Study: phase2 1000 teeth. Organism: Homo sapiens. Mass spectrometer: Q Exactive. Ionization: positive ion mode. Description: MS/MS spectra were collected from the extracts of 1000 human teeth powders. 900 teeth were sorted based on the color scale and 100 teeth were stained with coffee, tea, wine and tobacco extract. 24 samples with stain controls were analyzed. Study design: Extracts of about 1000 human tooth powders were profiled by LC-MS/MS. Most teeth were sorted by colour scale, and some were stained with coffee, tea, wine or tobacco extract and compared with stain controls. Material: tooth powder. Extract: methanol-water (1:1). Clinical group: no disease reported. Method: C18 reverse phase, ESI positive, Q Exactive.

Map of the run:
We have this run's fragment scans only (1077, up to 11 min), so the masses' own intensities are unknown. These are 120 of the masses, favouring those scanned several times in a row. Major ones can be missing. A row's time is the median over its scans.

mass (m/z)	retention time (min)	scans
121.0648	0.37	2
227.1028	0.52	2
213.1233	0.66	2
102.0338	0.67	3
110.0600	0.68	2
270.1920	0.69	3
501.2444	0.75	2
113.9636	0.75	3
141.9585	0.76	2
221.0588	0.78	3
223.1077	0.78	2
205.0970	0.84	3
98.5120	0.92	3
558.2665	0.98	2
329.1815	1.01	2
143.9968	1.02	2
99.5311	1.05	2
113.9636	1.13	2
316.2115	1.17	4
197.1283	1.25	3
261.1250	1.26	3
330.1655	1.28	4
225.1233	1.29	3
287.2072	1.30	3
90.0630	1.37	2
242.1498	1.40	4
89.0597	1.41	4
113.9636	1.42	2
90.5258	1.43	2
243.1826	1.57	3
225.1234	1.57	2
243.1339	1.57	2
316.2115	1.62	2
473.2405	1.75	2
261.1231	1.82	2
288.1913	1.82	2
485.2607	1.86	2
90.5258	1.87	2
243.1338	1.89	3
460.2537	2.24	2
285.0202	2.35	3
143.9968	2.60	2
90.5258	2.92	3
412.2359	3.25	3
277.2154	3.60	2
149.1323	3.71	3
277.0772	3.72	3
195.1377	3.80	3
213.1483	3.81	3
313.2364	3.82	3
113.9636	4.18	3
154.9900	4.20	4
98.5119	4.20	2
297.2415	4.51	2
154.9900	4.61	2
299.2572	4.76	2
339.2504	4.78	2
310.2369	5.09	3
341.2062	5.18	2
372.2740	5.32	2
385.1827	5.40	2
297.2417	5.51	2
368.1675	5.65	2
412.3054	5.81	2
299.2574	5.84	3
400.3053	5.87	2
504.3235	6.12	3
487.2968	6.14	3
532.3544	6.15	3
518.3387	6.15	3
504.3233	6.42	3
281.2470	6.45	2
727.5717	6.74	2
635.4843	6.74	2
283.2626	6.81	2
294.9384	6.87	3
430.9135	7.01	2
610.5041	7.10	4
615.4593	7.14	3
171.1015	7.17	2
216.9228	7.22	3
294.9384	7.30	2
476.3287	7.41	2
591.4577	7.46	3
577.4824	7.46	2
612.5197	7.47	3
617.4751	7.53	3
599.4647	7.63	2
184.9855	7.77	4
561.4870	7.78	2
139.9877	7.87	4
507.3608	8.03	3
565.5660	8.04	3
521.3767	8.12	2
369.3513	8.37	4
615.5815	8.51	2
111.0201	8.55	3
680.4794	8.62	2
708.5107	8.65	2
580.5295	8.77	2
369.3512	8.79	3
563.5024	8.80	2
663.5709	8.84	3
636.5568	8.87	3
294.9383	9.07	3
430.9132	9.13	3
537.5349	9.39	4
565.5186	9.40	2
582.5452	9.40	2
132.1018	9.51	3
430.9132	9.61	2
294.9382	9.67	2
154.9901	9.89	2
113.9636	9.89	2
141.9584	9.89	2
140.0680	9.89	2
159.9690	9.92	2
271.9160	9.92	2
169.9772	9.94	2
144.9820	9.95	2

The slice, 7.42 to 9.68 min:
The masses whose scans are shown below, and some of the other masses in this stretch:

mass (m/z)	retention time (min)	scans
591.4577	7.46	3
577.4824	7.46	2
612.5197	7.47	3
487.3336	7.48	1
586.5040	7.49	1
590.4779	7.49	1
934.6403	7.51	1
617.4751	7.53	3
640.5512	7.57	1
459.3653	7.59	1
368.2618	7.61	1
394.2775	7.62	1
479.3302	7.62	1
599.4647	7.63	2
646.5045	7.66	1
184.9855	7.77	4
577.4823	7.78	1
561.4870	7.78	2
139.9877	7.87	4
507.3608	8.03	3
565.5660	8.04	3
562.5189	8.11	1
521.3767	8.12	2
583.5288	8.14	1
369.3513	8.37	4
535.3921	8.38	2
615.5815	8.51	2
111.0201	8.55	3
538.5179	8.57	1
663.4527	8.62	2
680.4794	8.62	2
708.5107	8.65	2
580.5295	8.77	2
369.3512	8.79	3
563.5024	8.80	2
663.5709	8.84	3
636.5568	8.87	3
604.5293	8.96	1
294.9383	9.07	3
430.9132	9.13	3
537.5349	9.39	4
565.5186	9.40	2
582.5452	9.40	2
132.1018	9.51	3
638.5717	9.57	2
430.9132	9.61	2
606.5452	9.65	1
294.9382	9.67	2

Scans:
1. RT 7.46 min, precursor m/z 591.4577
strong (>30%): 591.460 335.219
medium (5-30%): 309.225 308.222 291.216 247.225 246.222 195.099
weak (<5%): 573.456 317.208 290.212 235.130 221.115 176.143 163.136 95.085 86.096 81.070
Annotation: C34H64NaO6+; most likely C34H64O6 as [M+Na]+. No structure assigned. This ion alone may not settle the call. (p = 0.76).
Peak assignments: 591.460 = precursor; 335.219 = C18H32NaO4+; 317.208 = C18H30NaO3+; 291.216 = C15H31O5+; 235.130 = C12H20NaO3+; 195.099 = C9H16NaO3+; 81.070 = C6H9+

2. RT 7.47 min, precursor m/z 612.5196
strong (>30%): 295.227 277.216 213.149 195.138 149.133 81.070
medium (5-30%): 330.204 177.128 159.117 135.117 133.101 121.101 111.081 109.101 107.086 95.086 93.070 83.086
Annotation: Ion formula probably C36H70NO6+. (p = 0.65).
Peak assignments: 295.227 = C18H31O3+; 277.216 = C18H29O2+; 213.149 = C12H21O3+; 195.138 = C12H19O2+; 177.128 = C12H17O+; 159.117 = C12H15+; 149.133 = C11H17+; 135.117 = C10H15+; 133.101 = C10H13+; 121.101 = C9H13+; 111.081 = C7H11O+; 109.101 = C8H13+; 107.086 = C8H11+; 95.086 = C7H11+; 93.070 = C7H9+; 83.086 = C6H11+; 81.070 = C6H9+

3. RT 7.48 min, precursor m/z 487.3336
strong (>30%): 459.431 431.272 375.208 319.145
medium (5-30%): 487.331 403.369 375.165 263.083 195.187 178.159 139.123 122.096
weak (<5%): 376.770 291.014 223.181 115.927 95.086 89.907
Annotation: Neutral losses: C4H8 to 431.272. Small ions: 139.123 C8H15N2+, 122.096 C8H12N+.

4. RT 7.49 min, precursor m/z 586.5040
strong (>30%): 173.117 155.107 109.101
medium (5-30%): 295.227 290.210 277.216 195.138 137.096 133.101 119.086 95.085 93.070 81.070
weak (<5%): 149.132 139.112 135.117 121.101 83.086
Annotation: Elutes with scan 1, and the two masses fit one molecule, C34H64O6, as [M+Na]+ there and [M+NH4]+ here. So this ion is probably C34H68NO6+.
Peak assignments: 295.227 = C18H31O3+; 290.210 = C18H28NO2+; 277.216 = C18H29O2+; 195.138 = C12H19O2+; 173.117 = C9H17O3+; 155.107 = C9H15O2+; 137.096 = C9H13O+; 133.101 = C10H13+; 119.086 = C9H11+; 109.101 = C8H13+; 95.085 = C7H11+; 93.070 = C7H9+; 81.070 = C6H9+

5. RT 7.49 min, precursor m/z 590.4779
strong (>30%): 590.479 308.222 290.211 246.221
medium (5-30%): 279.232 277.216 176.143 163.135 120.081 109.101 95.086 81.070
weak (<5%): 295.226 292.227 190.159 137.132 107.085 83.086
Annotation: Composition C36H64NO5+; not identified further. (p = 0.93).
Peak assignments: 590.479 = precursor; 308.222 = C18H30NO3+; 290.211 = C18H28NO2+; 279.232 = C18H31O2+; 277.216 = C18H29O2+; 246.221 = C17H28N+; 176.143 = C12H18N+; 137.132 = C10H17+; 120.081 = C8H10N+; 109.101 = C8H13+; 95.086 = C7H11+; 81.070 = C6H9+

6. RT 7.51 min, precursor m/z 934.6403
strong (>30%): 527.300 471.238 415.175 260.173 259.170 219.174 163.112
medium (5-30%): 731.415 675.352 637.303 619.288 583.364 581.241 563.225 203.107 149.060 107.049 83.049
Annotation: Likely CC(C)(C)c1cc(CCC(=O)OCC(CO)(COC(=O)CCc2cc(C(C)(C)C)c(O)c(C(C)(C)C)c2)COC(=O)CCc2cc(C(C)(C)C)c(O)c(C(C)(C)C)c2)cc(C(C)(C)C)c1O (C56H84O10, [M+NH4]+). (p = 0.72).
Peak assignments: 637.303 = C36H45O10+; 583.364 = C35H51O7+; 581.241 = C32H37O10+; 527.300 = C31H43O7+; 471.238 = C27H35O7+; 415.175 = C23H27O7+; 259.170 = C17H23O2+; 219.174 = C15H23O+ (piece *Cc1cc(C(C)(C)C)c(O)c(C(C)(C)C)c1); 203.107 = C13H15O2+; 163.112 = C11H15O+; 149.060 = C9H9O2+; 107.049 = C7H7O+ hydroxybenzyl; 83.049 = C5H7O+
Chance of each structure for C56H84O10 [M+NH4]+: CC(C)(C)c1cc(CCC(=O)OCC(CO)(COC(=O)CCc2cc(C(C)(C)C)c(O)c(C(C)(C)C)c2)COC(=O)CCc2cc(C(C)(C)C)c(O)c(C(C)(C)C)c2)cc(C(C)(C)C)c1O (0.72); other (0.28)

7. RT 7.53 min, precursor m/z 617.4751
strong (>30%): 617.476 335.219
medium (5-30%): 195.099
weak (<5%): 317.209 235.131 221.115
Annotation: Ion formula probably C36H66NaO6+. (p = 0.66).
Peak assignments: 617.476 = precursor; 335.219 = C18H32NaO4+; 317.209 = C18H30NaO3+; 235.131 = C12H20NaO3+; 195.099 = C9H16NaO3+

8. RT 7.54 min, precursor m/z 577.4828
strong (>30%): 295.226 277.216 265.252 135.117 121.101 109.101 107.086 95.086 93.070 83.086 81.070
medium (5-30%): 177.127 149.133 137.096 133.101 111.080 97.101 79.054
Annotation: C36H65O5+; most likely C36H64O5 as [M+H]+. No structure assigned. This ion alone may not settle the call. (p = 0.78).
Peak assignments: 295.226 = C18H31O3+; 277.216 = C18H29O2+; 265.252 = C18H33O+; 177.127 = C12H17O+; 149.133 = C11H17+; 137.096 = C9H13O+; 135.117 = C10H15+; 133.101 = C10H13+; 121.101 = C9H13+; 111.080 = C7H11O+; 109.101 = C8H13+; 107.086 = C8H11+; 97.101 = C7H13+; 95.086 = C7H11+; 93.070 = C7H9+; 83.086 = C6H11+; 81.070 = C6H9+; 79.054 = C6H7+

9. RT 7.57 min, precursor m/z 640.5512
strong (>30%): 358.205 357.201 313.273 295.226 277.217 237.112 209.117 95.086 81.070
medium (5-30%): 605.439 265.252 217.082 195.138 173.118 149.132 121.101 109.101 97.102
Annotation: Ion formula probably C38H74NO6+. (p = 0.50).
Peak assignments: 313.273 = C19H37O3+; 295.226 = C18H31O3+; 277.217 = C18H29O2+; 265.252 = C18H33O+; 237.112 = C13H17O4+; 209.117 = C12H17O3+; 195.138 = C12H19O2+; 173.118 = C9H17O3+; 149.132 = C11H17+; 121.101 = C9H13+; 109.101 = C8H13+; 97.102 = C7H13+; 95.086 = C7H11+; 81.070 = C6H9+

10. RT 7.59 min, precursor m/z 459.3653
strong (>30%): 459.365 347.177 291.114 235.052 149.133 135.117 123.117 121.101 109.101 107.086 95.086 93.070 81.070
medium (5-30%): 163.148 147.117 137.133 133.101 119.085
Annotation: Small ions: 163.148 C12H19+, 149.133 C11H17+, 147.117 C11H15+, 137.133 C10H17+, 135.117 C10H15+, 133.101 C10H13+, 123.117 C9H15+, 121.101 C9H13+, 119.085 C9H11+, 109.101 C8H13+, 107.086 C8H11+, 95.086 C7H11+, 93.070 C7H9+, 81.070 C6H9+.

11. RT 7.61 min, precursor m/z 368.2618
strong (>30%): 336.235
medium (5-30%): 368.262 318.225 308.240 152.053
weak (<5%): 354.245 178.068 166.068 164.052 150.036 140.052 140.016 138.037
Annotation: C21H38NO2S+; most likely C21H37NO2S as [M+H]+. No structure assigned. (p = 0.97).
Peak assignments: 368.262 = precursor; 354.245 = C20H36NO2S+; 336.235 = C20H34NOS+; 318.225 = C20H32NS+; 308.240 = C19H34NS+; 152.053 = C8H10NS+
Chance of each structure for C21H37NO2S [M+H]+: CCCCCCCCCCCCCCCc1sc(C)nc1C(=O)OC (in silico) (0.15); CCCCCCCCCCCCCCCCc1scnc1C(=O)OC (in silico) (0.06); methyl 2-amino-5-pentadecylthiophene-3-carboxylate, CCCCCCCCCCCCCCCc1cc(C(=O)OC)c(N)s1 (0.04); other (0.75)

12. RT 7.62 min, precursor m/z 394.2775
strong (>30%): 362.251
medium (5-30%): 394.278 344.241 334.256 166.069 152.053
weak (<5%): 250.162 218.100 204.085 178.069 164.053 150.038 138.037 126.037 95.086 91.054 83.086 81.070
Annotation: Ion formula probably C23H40NO2S+. A better scan would help confirm this. (p = 0.70).
Peak assignments: 394.278 = precursor; 362.251 = C22H36NOS+; 344.241 = C22H34NS+; 334.256 = C21H36NS+; 166.069 = C9H12NS+; 152.053 = C8H10NS+

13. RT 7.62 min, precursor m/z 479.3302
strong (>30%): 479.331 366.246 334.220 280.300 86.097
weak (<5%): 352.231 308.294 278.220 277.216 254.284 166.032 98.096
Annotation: Formula candidates: C27H47N2O3S+ 0.65. If right, neutral C27H46N2O3S, [M+H]+. Assuming C27H47N2O3S+: fragments: 366.246 C21H36NO2S+, 334.220 C20H32NOS+, 280.300 C19H38N+, 86.097 C5H12N+.

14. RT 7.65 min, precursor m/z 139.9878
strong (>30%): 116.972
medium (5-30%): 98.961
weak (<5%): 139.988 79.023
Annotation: Reads as inorganic or metal-containing ion. A better scan would help confirm this. (p = 0.78)

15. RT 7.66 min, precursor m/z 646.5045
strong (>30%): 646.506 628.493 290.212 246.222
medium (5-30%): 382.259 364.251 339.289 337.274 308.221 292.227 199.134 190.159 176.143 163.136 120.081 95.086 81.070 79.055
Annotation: Ion formula probably C39H68NO6+. (p = 0.68).
Peak assignments: 646.506 = precursor; 628.493 = C39H66NO5+; 382.259 = C21H36NO5+; 339.289 = C21H39O3+; 337.274 = C21H37O3+; 308.221 = C18H30NO3+; 292.227 = C18H30NO2+; 290.212 = C18H28NO2+; 246.222 = C17H28N+; 190.159 = C13H20N+; 176.143 = C12H18N+; 163.136 = C11H17N+•; 120.081 = C8H10N+; 95.086 = C7H11+; 81.070 = C6H9+; 79.055 = C6H7+

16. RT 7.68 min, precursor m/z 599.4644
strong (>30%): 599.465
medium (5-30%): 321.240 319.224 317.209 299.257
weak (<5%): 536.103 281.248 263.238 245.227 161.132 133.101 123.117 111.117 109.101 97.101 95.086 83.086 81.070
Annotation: C36H64NaO5+; most likely C36H64O5 as [M+Na]+. No structure assigned. A better scan would help confirm this. (p = 0.78).
Peak assignments: 599.465 = precursor; 321.240 = C18H34NaO3+; 319.224 = C18H32NaO3+; 317.209 = C18H30NaO3+; 299.257 = C18H35O3+; 281.248 = C18H33O2+; 263.238 = C18H31O+; 245.227 = C18H29+; 161.132 = C12H17+; 133.101 = C10H13+; 123.117 = C9H15+; 111.117 = C8H15+; 109.101 = C8H13+; 97.101 = C7H13+; 95.086 = C7H11+; 83.086 = C6H11+; 81.070 = C6H9+

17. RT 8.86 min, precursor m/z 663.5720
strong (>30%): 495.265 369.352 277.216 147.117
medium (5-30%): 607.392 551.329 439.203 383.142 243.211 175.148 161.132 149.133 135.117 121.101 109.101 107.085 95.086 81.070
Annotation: C45H75O3+; most likely C45H74O3 as [M+H]+. No structure assigned. (p = 0.92).
Peak assignments: 369.352 = C27H45+; 277.216 = C18H29O2+; 243.211 = C18H27+; 175.148 = C13H19+; 161.132 = C12H17+; 149.133 = C11H17+; 147.117 = C11H15+; 135.117 = C10H15+; 121.101 = C9H13+; 109.101 = C8H13+; 107.085 = C8H11+; 95.086 = C7H11+; 81.070 = C6H9+
Chance of each structure for C45H74O3 [M+H]+: CCCCCCCc1ccc(CCCCCCC(=O)OC2CCC3(C)C(=CCC4C3CCC3(C)C(C(C)CCCC(C)C)CCC43)C2)o1 (0.10); CCCCCc1ccc(CCCCCCCCC(=O)OC2CCC3(C)C(=CCC4C3CCC3(C)C(C(C)CCCC(C)C)CCC43)C2)o1 (0.05); CCCCCc1oc(CCCCCCC(=O)OC2CCC3(C)C(=CCC4C3CCC3(C)C(C(C)CCCC(C)C)CCC43)C2)c(C)c1C (0.04); other (0.81)

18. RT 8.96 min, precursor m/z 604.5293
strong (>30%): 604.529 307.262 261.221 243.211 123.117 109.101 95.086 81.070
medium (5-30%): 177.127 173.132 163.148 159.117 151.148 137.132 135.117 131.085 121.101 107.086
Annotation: C38H70NO4+; most likely C38H66O4 as [M+NH4]+. No structure assigned. (p = 0.95). Class: Fatty Acyls.
Peak assignments: 604.529 = precursor; 307.262 = C20H35O2+; 261.221 = C18H29O+; 243.211 = C18H27+; 177.127 = C12H17O+; 173.132 = C13H17+; 163.148 = C12H19+; 159.117 = C12H15+; 151.148 = C11H19+; 137.132 = C10H17+; 135.117 = C10H15+; 131.085 = C10H11+; 123.117 = C9H15+; 121.101 = C9H13+; 109.101 = C8H13+; 107.086 = C8H11+; 95.086 = C7H11+; 81.070 = C6H9+
Chance of each structure for C38H66O4 [M+NH4]+: CCC=CCC=CCC=CCCCCCCCC(=O)OC(C=CCCCCCCCC)CCCCCCCCC(=O)O (0.05); CCCCCCC=CCC=CCCCCCCCC(=O)OC(C=CCC=CCCCCCC)CCCCCCC(=O)O (0.04); CCCCCC=CCC=CCCCCCCCC(=O)OCCOC(=O)CCCCCCCC=CCC=CCCCCC (0.04); CCCCCC(C=CC=CCCCCCCCC(=O)OC)C(C=CC=CCCCCCCCC(=O)OC)CCCCC (in silico) (0.04); other (0.83)

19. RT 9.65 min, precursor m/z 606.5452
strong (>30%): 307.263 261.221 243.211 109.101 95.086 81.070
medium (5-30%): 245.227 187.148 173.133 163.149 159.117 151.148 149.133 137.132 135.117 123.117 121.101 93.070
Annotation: Formula candidates: C38H72NO4+ 0.89. If right, neutral C38H68O4, [M+NH4]+. Assuming C38H72NO4+: peaks explained: 307.263 C20H35O2+, 261.221 C18H29O+, 245.227 C18H29+, 243.211 C18H27+, 187.148 C14H19+, 173.133 C13H17+, 163.149 C12H19+, 159.117 C12H15+, 151.148 C11H19+, 149.133 C11H17+, 137.132 C10H17+, 135.117 C10H15+, 123.117 C9H15+, 121.101 C9H13+, 109.101 C8H13+, 95.086 C7H11+, 93.070 C7H9+, 81.070 C6H9+. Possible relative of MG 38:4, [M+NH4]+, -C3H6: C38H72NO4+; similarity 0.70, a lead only.

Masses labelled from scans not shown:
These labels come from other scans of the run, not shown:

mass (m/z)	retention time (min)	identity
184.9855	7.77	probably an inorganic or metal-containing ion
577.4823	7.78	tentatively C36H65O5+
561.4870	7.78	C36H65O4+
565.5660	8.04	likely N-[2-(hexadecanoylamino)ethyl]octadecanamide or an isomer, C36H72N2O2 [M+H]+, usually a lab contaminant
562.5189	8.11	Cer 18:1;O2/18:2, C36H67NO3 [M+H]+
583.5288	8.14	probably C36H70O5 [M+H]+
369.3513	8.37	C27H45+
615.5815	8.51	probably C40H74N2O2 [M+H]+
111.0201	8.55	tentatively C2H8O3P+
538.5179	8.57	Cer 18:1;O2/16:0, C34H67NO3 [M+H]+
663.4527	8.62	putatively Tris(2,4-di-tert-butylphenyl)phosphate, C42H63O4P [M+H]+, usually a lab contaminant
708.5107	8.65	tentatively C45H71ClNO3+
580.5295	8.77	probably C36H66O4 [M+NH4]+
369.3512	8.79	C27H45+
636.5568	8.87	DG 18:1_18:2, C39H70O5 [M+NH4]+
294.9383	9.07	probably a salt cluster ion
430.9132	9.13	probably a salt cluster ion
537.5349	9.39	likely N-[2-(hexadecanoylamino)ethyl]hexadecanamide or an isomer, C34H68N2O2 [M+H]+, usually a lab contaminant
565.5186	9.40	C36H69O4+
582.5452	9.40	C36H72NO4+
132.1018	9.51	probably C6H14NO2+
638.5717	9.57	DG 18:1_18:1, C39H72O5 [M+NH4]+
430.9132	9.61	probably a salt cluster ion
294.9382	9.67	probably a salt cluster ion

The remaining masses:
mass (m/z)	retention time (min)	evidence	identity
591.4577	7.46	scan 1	probably C34H64O6 [M+Na]+
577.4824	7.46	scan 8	probably C36H64O5 [M+H]+
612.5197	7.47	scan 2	tentatively C36H70NO6+
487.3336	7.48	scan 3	unknown
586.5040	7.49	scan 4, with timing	probably [M+NH4]+ of the molecule that gives 591.4577 (C34H64O6)
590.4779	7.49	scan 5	C36H64NO5+
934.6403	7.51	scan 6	likely CC(C)(C)c1cc(CCC(=O)OCC(CO)(COC(=O)CCc2cc(C(C)(C)C)c(O)c(C(C)(C)C)c2)COC(=O)CCc2cc(C(C)(C)C)c(O)c(C(C)(C)C)c2)cc(C(C)(C)C)c1O, C56H84O10 [M+NH4]+, usually a lab contaminant
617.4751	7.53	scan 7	tentatively C36H66NaO6+
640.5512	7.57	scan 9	tentatively C38H74NO6+
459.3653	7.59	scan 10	unknown
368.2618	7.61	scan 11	probably C21H37NO2S [M+H]+
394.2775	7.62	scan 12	tentatively C23H40NO2S+
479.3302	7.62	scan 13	unknown
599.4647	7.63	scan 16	probably C36H64O5 [M+Na]+
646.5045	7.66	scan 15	tentatively C39H68NO6+
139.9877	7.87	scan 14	probably an inorganic or metal-containing ion
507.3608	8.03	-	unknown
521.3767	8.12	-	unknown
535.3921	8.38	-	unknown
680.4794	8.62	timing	probably [M+NH4]+ of the molecule that gives 663.4527 (putatively Tris(2,4-di-tert-butylphenyl)phosphate), usually a lab contaminant
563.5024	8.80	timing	probably [M+H]+ of the molecule that gives 580.5295 (C36H66O4)
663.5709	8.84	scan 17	probably C45H74O3 [M+H]+
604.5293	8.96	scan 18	probably C38H66O4 [M+NH4]+
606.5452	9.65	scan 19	unknown

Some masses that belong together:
- At 7.46 min, 2 masses probably come from one molecule, C34H64O6: 591.4577 [M+Na]+ and 586.5040 [M+NH4]+.
- At 8.62 min, 2 masses probably come from one molecule, putatively Tris(2,4-di-tert-butylphenyl)phosphate (C42H63O4P), usually a lab contaminant: 663.4527 [M+H]+ and 680.4794 [M+NH4]+.
- At 8.77 min, 2 masses probably come from one molecule, C36H66O4: 580.5295 [M+NH4]+ and 563.5024 [M+H]+.